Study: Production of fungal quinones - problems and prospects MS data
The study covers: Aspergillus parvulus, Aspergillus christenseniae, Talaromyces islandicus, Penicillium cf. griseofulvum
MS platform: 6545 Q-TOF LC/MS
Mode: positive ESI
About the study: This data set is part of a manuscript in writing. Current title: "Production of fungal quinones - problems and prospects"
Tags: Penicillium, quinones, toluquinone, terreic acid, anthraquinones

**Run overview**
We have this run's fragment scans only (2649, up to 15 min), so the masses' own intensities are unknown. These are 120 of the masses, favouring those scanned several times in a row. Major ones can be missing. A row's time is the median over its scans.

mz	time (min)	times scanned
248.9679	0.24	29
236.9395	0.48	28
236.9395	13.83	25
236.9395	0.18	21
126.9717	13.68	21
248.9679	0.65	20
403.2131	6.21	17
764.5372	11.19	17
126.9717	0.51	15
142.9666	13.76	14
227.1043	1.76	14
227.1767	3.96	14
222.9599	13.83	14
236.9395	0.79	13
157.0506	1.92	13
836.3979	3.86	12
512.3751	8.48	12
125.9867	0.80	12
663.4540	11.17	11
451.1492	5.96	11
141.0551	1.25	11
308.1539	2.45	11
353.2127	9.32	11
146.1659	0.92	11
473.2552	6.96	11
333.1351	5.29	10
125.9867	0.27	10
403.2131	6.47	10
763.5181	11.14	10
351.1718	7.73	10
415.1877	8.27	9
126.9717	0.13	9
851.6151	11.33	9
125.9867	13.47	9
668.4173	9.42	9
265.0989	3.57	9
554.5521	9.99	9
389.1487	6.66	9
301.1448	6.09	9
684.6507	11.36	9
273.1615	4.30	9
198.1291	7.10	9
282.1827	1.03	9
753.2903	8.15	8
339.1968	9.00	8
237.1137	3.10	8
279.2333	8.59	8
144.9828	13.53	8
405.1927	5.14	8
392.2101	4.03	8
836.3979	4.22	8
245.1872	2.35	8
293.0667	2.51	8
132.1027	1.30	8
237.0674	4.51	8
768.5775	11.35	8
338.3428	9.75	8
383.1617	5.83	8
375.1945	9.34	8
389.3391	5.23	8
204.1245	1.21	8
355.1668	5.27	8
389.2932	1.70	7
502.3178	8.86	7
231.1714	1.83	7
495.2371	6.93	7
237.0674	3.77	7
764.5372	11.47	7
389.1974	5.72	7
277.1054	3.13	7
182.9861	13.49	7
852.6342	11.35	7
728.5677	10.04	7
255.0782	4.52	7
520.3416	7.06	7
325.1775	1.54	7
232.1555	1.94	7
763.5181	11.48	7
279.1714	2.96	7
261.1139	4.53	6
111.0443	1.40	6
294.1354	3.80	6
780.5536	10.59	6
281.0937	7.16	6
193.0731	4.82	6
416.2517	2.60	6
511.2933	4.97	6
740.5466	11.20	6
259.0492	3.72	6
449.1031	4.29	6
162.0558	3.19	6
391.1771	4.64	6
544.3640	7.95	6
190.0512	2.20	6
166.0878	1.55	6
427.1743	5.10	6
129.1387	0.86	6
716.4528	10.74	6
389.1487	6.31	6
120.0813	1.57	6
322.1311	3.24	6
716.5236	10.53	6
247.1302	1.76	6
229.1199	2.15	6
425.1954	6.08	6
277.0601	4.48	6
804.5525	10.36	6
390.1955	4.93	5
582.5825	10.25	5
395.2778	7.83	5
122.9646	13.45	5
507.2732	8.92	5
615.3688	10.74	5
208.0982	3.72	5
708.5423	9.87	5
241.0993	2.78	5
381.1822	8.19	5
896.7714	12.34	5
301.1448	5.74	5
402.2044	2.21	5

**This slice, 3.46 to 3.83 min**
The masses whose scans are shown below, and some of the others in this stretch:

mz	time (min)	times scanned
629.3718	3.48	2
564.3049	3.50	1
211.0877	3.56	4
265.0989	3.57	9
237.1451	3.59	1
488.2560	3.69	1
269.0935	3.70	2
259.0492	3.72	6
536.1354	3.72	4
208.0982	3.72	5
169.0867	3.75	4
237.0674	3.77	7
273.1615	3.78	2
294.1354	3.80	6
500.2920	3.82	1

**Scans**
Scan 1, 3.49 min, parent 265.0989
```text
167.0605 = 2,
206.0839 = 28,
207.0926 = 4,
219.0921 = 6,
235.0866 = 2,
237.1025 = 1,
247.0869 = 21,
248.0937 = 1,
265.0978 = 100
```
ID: Likely Perlolyrine, OCc1ccc(-c2nccc3c2[nH]c2ccccc23)o1 (C16H12N2O2, [M+H]+). Estimated probability 0.73.
Ranked candidates for C16H12N2O2 [M+H]+: Perlolyrine, OCc1ccc(-c2nccc3c2[nH]c2ccccc23)o1 (73%); other (27%)
Fragment ions: 167.0605 = C11H7N2+ from *c1nccc2c1[nH]c1ccccc12; 206.0839 = C14H10N2+•; 207.0926 = C14H11N2+ loss of C2H2O2; 219.0921 = C15H11N2+ loss of CH2O2; 235.0866 = C15H11N2O+ loss of CH2O; 237.1025 = C15H13N2O+ loss of CO; 247.0869 = C16H11N2O+ loss of H2O; 265.0978 = precursor

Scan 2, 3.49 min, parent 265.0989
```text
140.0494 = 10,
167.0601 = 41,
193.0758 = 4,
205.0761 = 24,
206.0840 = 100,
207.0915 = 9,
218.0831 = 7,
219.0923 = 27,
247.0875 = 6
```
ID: Likely Perlolyrine, OCc1ccc(-c2nccc3c2[nH]c2ccccc23)o1 (C16H12N2O2, [M+H]+). Estimated probability 0.77.
Ranked candidates for C16H12N2O2 [M+H]+: Perlolyrine, OCc1ccc(-c2nccc3c2[nH]c2ccccc23)o1 (77%); [2-(9H-pyrido[3,4-b]indol-1-yl)furan-3-yl]methanol, OCc1ccoc1-c1nccc2c1[nH]c1ccccc12 (3%); other (20%)
Fragment ions: 140.0494 = C10H6N+ loss of C6H7NO2; 167.0601 = C11H7N2+ from *c1nccc2c1[nH]c1ccccc12; 205.0761 = C14H9N2+ loss of C2H4O2; 206.0840 = C14H10N2+•; 207.0915 = C14H11N2+ loss of C2H2O2; 219.0923 = C15H11N2+ loss of CH2O2; 247.0875 = C16H11N2O+ loss of H2O

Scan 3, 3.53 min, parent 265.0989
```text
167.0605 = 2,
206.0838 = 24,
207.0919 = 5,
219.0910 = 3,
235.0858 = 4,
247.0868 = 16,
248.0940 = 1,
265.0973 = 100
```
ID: Likely Perlolyrine, OCc1ccc(-c2nccc3c2[nH]c2ccccc23)o1 (C16H12N2O2, [M+H]+). Estimated probability 0.74.
Ranked candidates for C16H12N2O2 [M+H]+: Perlolyrine, OCc1ccc(-c2nccc3c2[nH]c2ccccc23)o1 (74%); other (26%)
Fragment ions: 167.0605 = C11H7N2+ from *c1nccc2c1[nH]c1ccccc12; 206.0838 = C14H10N2+•; 207.0919 = C14H11N2+ loss of C2H2O2; 219.0910 = C15H11N2+ loss of CH2O2; 235.0858 = C15H11N2O+ loss of CH2O; 247.0868 = C16H11N2O+ loss of H2O; 265.0973 = precursor

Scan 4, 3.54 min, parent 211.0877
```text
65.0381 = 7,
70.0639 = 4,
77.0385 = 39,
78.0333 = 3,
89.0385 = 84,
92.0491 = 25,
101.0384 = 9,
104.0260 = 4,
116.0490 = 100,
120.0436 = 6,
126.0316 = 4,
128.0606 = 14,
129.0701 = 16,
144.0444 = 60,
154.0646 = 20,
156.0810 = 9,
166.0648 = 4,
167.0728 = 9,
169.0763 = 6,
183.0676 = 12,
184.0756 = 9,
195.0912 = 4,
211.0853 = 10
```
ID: Likely formula C13H10N2O ([M+H]+, ion C13H11N2O+). Estimated probability 1.00. Class: Quinolines and derivatives.
Ranked candidates for C13H10N2O [M+H]+: Penicinoline E, O=c1cc(-c2ccc[nH]2)[nH]c2ccccc12 (41%); O=c1c(-c2ccc[nH]2)c[nH]c2ccccc12 (in silico) (4%); other (55%)
Fragment ions: 65.0381 = C5H5+ loss of C8H6N2O; 77.0385 = C6H5+ loss of C7H6N2O; 89.0385 = C7H5+ loss of C6H6N2O; 92.0491 = C6H6N+ loss of C7H5NO; 101.0384 = C8H5+ loss of C5H6N2O; 116.0490 = C8H6N+ loss of C5H5NO; 120.0436 = C7H6NO+ loss of C6H5N; 128.0606 = C10H8+•; 129.0701 = C10H9+ loss of C3H2N2O; 144.0444 = C9H6NO+ loss of C4H5N; 154.0646 = C11H8N+ loss of C2H3NO; 156.0810 = C11H10N+ loss of C2HNO; 166.0648 = C12H8N+ loss of CH3NO; 169.0763 = C11H9N2+ loss of C2H2O; 183.0676 = C12H9NO+•; 184.0756 = C12H10NO+ loss of HCN; 211.0853 = precursor

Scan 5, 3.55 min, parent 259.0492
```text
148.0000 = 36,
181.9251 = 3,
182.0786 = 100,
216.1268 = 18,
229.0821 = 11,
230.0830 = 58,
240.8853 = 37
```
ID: The ion is C14H8N2NaO2+. Another ion of the same compound would help confirm this. Some main peaks are unassigned, so the spectrum may be mixed.

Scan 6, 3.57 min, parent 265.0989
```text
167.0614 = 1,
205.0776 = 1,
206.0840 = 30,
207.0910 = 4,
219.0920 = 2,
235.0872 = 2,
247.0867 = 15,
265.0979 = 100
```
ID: Likely Perlolyrine, OCc1ccc(-c2nccc3c2[nH]c2ccccc23)o1 (C16H12N2O2, [M+H]+). Estimated probability 0.73.
Ranked candidates for C16H12N2O2 [M+H]+: Perlolyrine, OCc1ccc(-c2nccc3c2[nH]c2ccccc23)o1 (73%); other (27%)
Fragment ions: 206.0840 = C14H10N2+•; 207.0910 = C14H11N2+ loss of C2H2O2; 219.0920 = C15H11N2+ loss of CH2O2; 235.0872 = C15H11N2O+ loss of CH2O; 247.0867 = C16H11N2O+ loss of H2O; 265.0979 = precursor

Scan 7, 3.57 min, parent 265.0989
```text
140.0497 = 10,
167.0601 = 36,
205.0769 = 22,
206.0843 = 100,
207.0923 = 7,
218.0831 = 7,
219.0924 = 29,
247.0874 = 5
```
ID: Likely Perlolyrine, OCc1ccc(-c2nccc3c2[nH]c2ccccc23)o1 (C16H12N2O2, [M+H]+). Estimated probability 0.77.
Ranked candidates for C16H12N2O2 [M+H]+: Perlolyrine, OCc1ccc(-c2nccc3c2[nH]c2ccccc23)o1 (77%); [2-(9H-pyrido[3,4-b]indol-1-yl)furan-3-yl]methanol, OCc1ccoc1-c1nccc2c1[nH]c1ccccc12 (3%); other (20%)
Fragment ions: 140.0497 = C10H6N+ loss of C6H7NO2; 167.0601 = C11H7N2+ from *c1nccc2c1[nH]c1ccccc12; 206.0843 = C14H10N2+•; 207.0923 = C14H11N2+ loss of C2H2O2; 219.0924 = C15H11N2+ loss of CH2O2; 247.0874 = C16H11N2O+ loss of H2O

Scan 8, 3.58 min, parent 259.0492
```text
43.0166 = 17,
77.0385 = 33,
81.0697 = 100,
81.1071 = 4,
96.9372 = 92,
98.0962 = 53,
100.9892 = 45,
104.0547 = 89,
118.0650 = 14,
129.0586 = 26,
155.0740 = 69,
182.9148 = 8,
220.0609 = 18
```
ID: The ion is C14H8N2NaO2+. Another ion of the same compound would help confirm this. Some main peaks are unassigned, so the spectrum may be mixed.

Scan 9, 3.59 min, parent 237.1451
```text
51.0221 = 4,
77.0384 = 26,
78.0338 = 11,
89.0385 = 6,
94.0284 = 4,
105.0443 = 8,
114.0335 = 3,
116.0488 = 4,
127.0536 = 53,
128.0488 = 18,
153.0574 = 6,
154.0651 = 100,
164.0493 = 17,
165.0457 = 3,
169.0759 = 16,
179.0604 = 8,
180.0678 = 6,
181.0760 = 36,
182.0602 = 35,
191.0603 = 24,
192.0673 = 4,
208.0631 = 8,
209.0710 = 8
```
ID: Unknown.

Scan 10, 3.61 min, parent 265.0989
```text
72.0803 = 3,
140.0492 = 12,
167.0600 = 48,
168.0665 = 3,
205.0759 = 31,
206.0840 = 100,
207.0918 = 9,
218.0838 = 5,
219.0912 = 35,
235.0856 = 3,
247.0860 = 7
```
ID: Likely Perlolyrine, OCc1ccc(-c2nccc3c2[nH]c2ccccc23)o1 (C16H12N2O2, [M+H]+). Estimated probability 0.77.
Ranked candidates for C16H12N2O2 [M+H]+: Perlolyrine, OCc1ccc(-c2nccc3c2[nH]c2ccccc23)o1 (77%); [2-(9H-pyrido[3,4-b]indol-1-yl)furan-3-yl]methanol, OCc1ccoc1-c1nccc2c1[nH]c1ccccc12 (3%); other (20%)
Fragment ions: 140.0492 = C10H6N+ loss of C6H7NO2; 167.0600 = C11H7N2+ from *c1nccc2c1[nH]c1ccccc12; 205.0759 = C14H9N2+ loss of C2H4O2; 206.0840 = C14H10N2+•; 207.0918 = C14H11N2+ loss of C2H2O2; 219.0912 = C15H11N2+ loss of CH2O2; 247.0860 = C16H11N2O+ loss of H2O

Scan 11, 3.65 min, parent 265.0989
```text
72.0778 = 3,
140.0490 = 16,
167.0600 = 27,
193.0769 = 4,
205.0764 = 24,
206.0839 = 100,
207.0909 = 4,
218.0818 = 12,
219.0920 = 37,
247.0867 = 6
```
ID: Likely Perlolyrine, OCc1ccc(-c2nccc3c2[nH]c2ccccc23)o1 (C16H12N2O2, [M+H]+). Estimated probability 0.77.
Ranked candidates for C16H12N2O2 [M+H]+: Perlolyrine, OCc1ccc(-c2nccc3c2[nH]c2ccccc23)o1 (77%); [2-(9H-pyrido[3,4-b]indol-1-yl)furan-3-yl]methanol, OCc1ccoc1-c1nccc2c1[nH]c1ccccc12 (3%); other (20%)
Fragment ions: 140.0490 = C10H6N+ loss of C6H7NO2; 167.0600 = C11H7N2+ from *c1nccc2c1[nH]c1ccccc12; 205.0764 = C14H9N2+ loss of C2H4O2; 206.0839 = C14H10N2+•; 218.0818 = C15H10N2+•; 219.0920 = C15H11N2+ loss of CH2O2; 247.0867 = C16H11N2O+ loss of H2O

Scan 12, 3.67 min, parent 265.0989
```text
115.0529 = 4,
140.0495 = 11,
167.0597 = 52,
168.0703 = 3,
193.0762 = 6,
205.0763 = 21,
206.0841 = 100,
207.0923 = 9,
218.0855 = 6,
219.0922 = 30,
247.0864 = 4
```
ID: Likely Perlolyrine, OCc1ccc(-c2nccc3c2[nH]c2ccccc23)o1 (C16H12N2O2, [M+H]+). Estimated probability 0.77.
Ranked candidates for C16H12N2O2 [M+H]+: Perlolyrine, OCc1ccc(-c2nccc3c2[nH]c2ccccc23)o1 (77%); [2-(9H-pyrido[3,4-b]indol-1-yl)furan-3-yl]methanol, OCc1ccoc1-c1nccc2c1[nH]c1ccccc12 (3%); other (20%)
Fragment ions: 140.0495 = C10H6N+ loss of C6H7NO2; 167.0597 = C11H7N2+ from *c1nccc2c1[nH]c1ccccc12; 193.0762 = C13H9N2+ loss of C3H4O2; 205.0763 = C14H9N2+ loss of C2H4O2; 206.0841 = C14H10N2+•; 207.0923 = C14H11N2+ loss of C2H2O2; 219.0922 = C15H11N2+ loss of CH2O2

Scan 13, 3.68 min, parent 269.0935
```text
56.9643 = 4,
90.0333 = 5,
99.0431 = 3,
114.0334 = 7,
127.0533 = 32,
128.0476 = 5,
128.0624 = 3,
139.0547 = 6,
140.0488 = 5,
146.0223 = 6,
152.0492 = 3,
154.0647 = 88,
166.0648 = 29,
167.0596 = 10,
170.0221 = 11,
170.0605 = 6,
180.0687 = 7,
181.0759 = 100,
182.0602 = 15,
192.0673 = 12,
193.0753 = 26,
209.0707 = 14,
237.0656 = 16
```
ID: Likely formula C15H12N2O3 ([M+H]+, ion C15H13N2O3+). Estimated probability 0.98. Class: Isoquinolines and derivatives.
Ranked candidates for C15H12N2O3 [M+H]+: COC(=O)c1[nH]c(=O)c2ccccc2c1-c1ccc[nH]1 (33%); methyl 4-oxo-2-(1H-pyrrol-2-yl)-1H-quinoline-3-carboxylate, COC(=O)c1c(-c2ccc[nH]2)[nH]c2ccccc2c1=O (7%); other (60%)
Fragment ions: 90.0333 = C6H4N+ loss of C9H9NO3; 127.0533 = C10H7+ loss of C5H6N2O3; 139.0547 = C11H7+ loss of C4H6N2O3; 140.0488 = C10H6N+ loss of C5H7NO3; 154.0647 = C11H8N+ loss of C4H5NO3; 166.0648 = C12H8N+ loss of C3H5NO3; 167.0596 = C11H7N2+ loss of C4H6O3; 170.0605 = C11H8NO+ loss of C4H5NO2; 181.0759 = C12H9N2+ loss of C3H4O3; 182.0602 = C12H8NO+ loss of C3H5NO2; 192.0673 = C13H8N2+•; 193.0753 = C13H9N2+ loss of C2H4O3; 209.0707 = C13H9N2O+ loss of C2H4O2; 237.0656 = C14H9N2O2+ loss of CH4O

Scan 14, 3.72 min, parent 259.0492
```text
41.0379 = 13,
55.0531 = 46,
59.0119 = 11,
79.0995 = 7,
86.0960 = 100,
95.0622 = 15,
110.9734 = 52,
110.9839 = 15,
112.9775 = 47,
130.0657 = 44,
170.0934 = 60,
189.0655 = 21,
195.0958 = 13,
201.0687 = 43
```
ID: Ion formula probably C14H8N2NaO2+. Another ion of the same compound would help confirm this. Some main peaks are unassigned, so the spectrum may be mixed.

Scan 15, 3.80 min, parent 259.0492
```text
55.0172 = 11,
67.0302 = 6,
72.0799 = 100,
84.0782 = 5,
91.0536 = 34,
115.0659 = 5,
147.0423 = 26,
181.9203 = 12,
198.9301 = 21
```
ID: The ion is C14H8N2NaO2+. Another ion of the same compound would help confirm this. Some main peaks are unassigned, so the spectrum may be mixed.

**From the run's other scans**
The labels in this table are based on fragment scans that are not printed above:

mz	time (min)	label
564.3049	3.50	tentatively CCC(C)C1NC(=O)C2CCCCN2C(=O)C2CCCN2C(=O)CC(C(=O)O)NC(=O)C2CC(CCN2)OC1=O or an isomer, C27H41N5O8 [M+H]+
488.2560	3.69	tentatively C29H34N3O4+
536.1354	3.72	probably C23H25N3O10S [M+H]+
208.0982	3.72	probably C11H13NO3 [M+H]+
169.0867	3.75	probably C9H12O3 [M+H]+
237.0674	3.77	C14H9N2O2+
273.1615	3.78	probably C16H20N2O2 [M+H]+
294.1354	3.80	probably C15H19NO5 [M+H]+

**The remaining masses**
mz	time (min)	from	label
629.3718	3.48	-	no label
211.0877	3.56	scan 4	probably C13H10N2O [M+H]+
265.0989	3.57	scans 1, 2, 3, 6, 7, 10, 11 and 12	likely Perlolyrine, C16H12N2O2 [M+H]+
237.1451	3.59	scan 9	no label
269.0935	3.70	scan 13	probably C15H12N2O3 [M+H]+
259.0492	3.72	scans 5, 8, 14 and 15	probably C14H8N2NaO2+ (the spectrum may be mixed)
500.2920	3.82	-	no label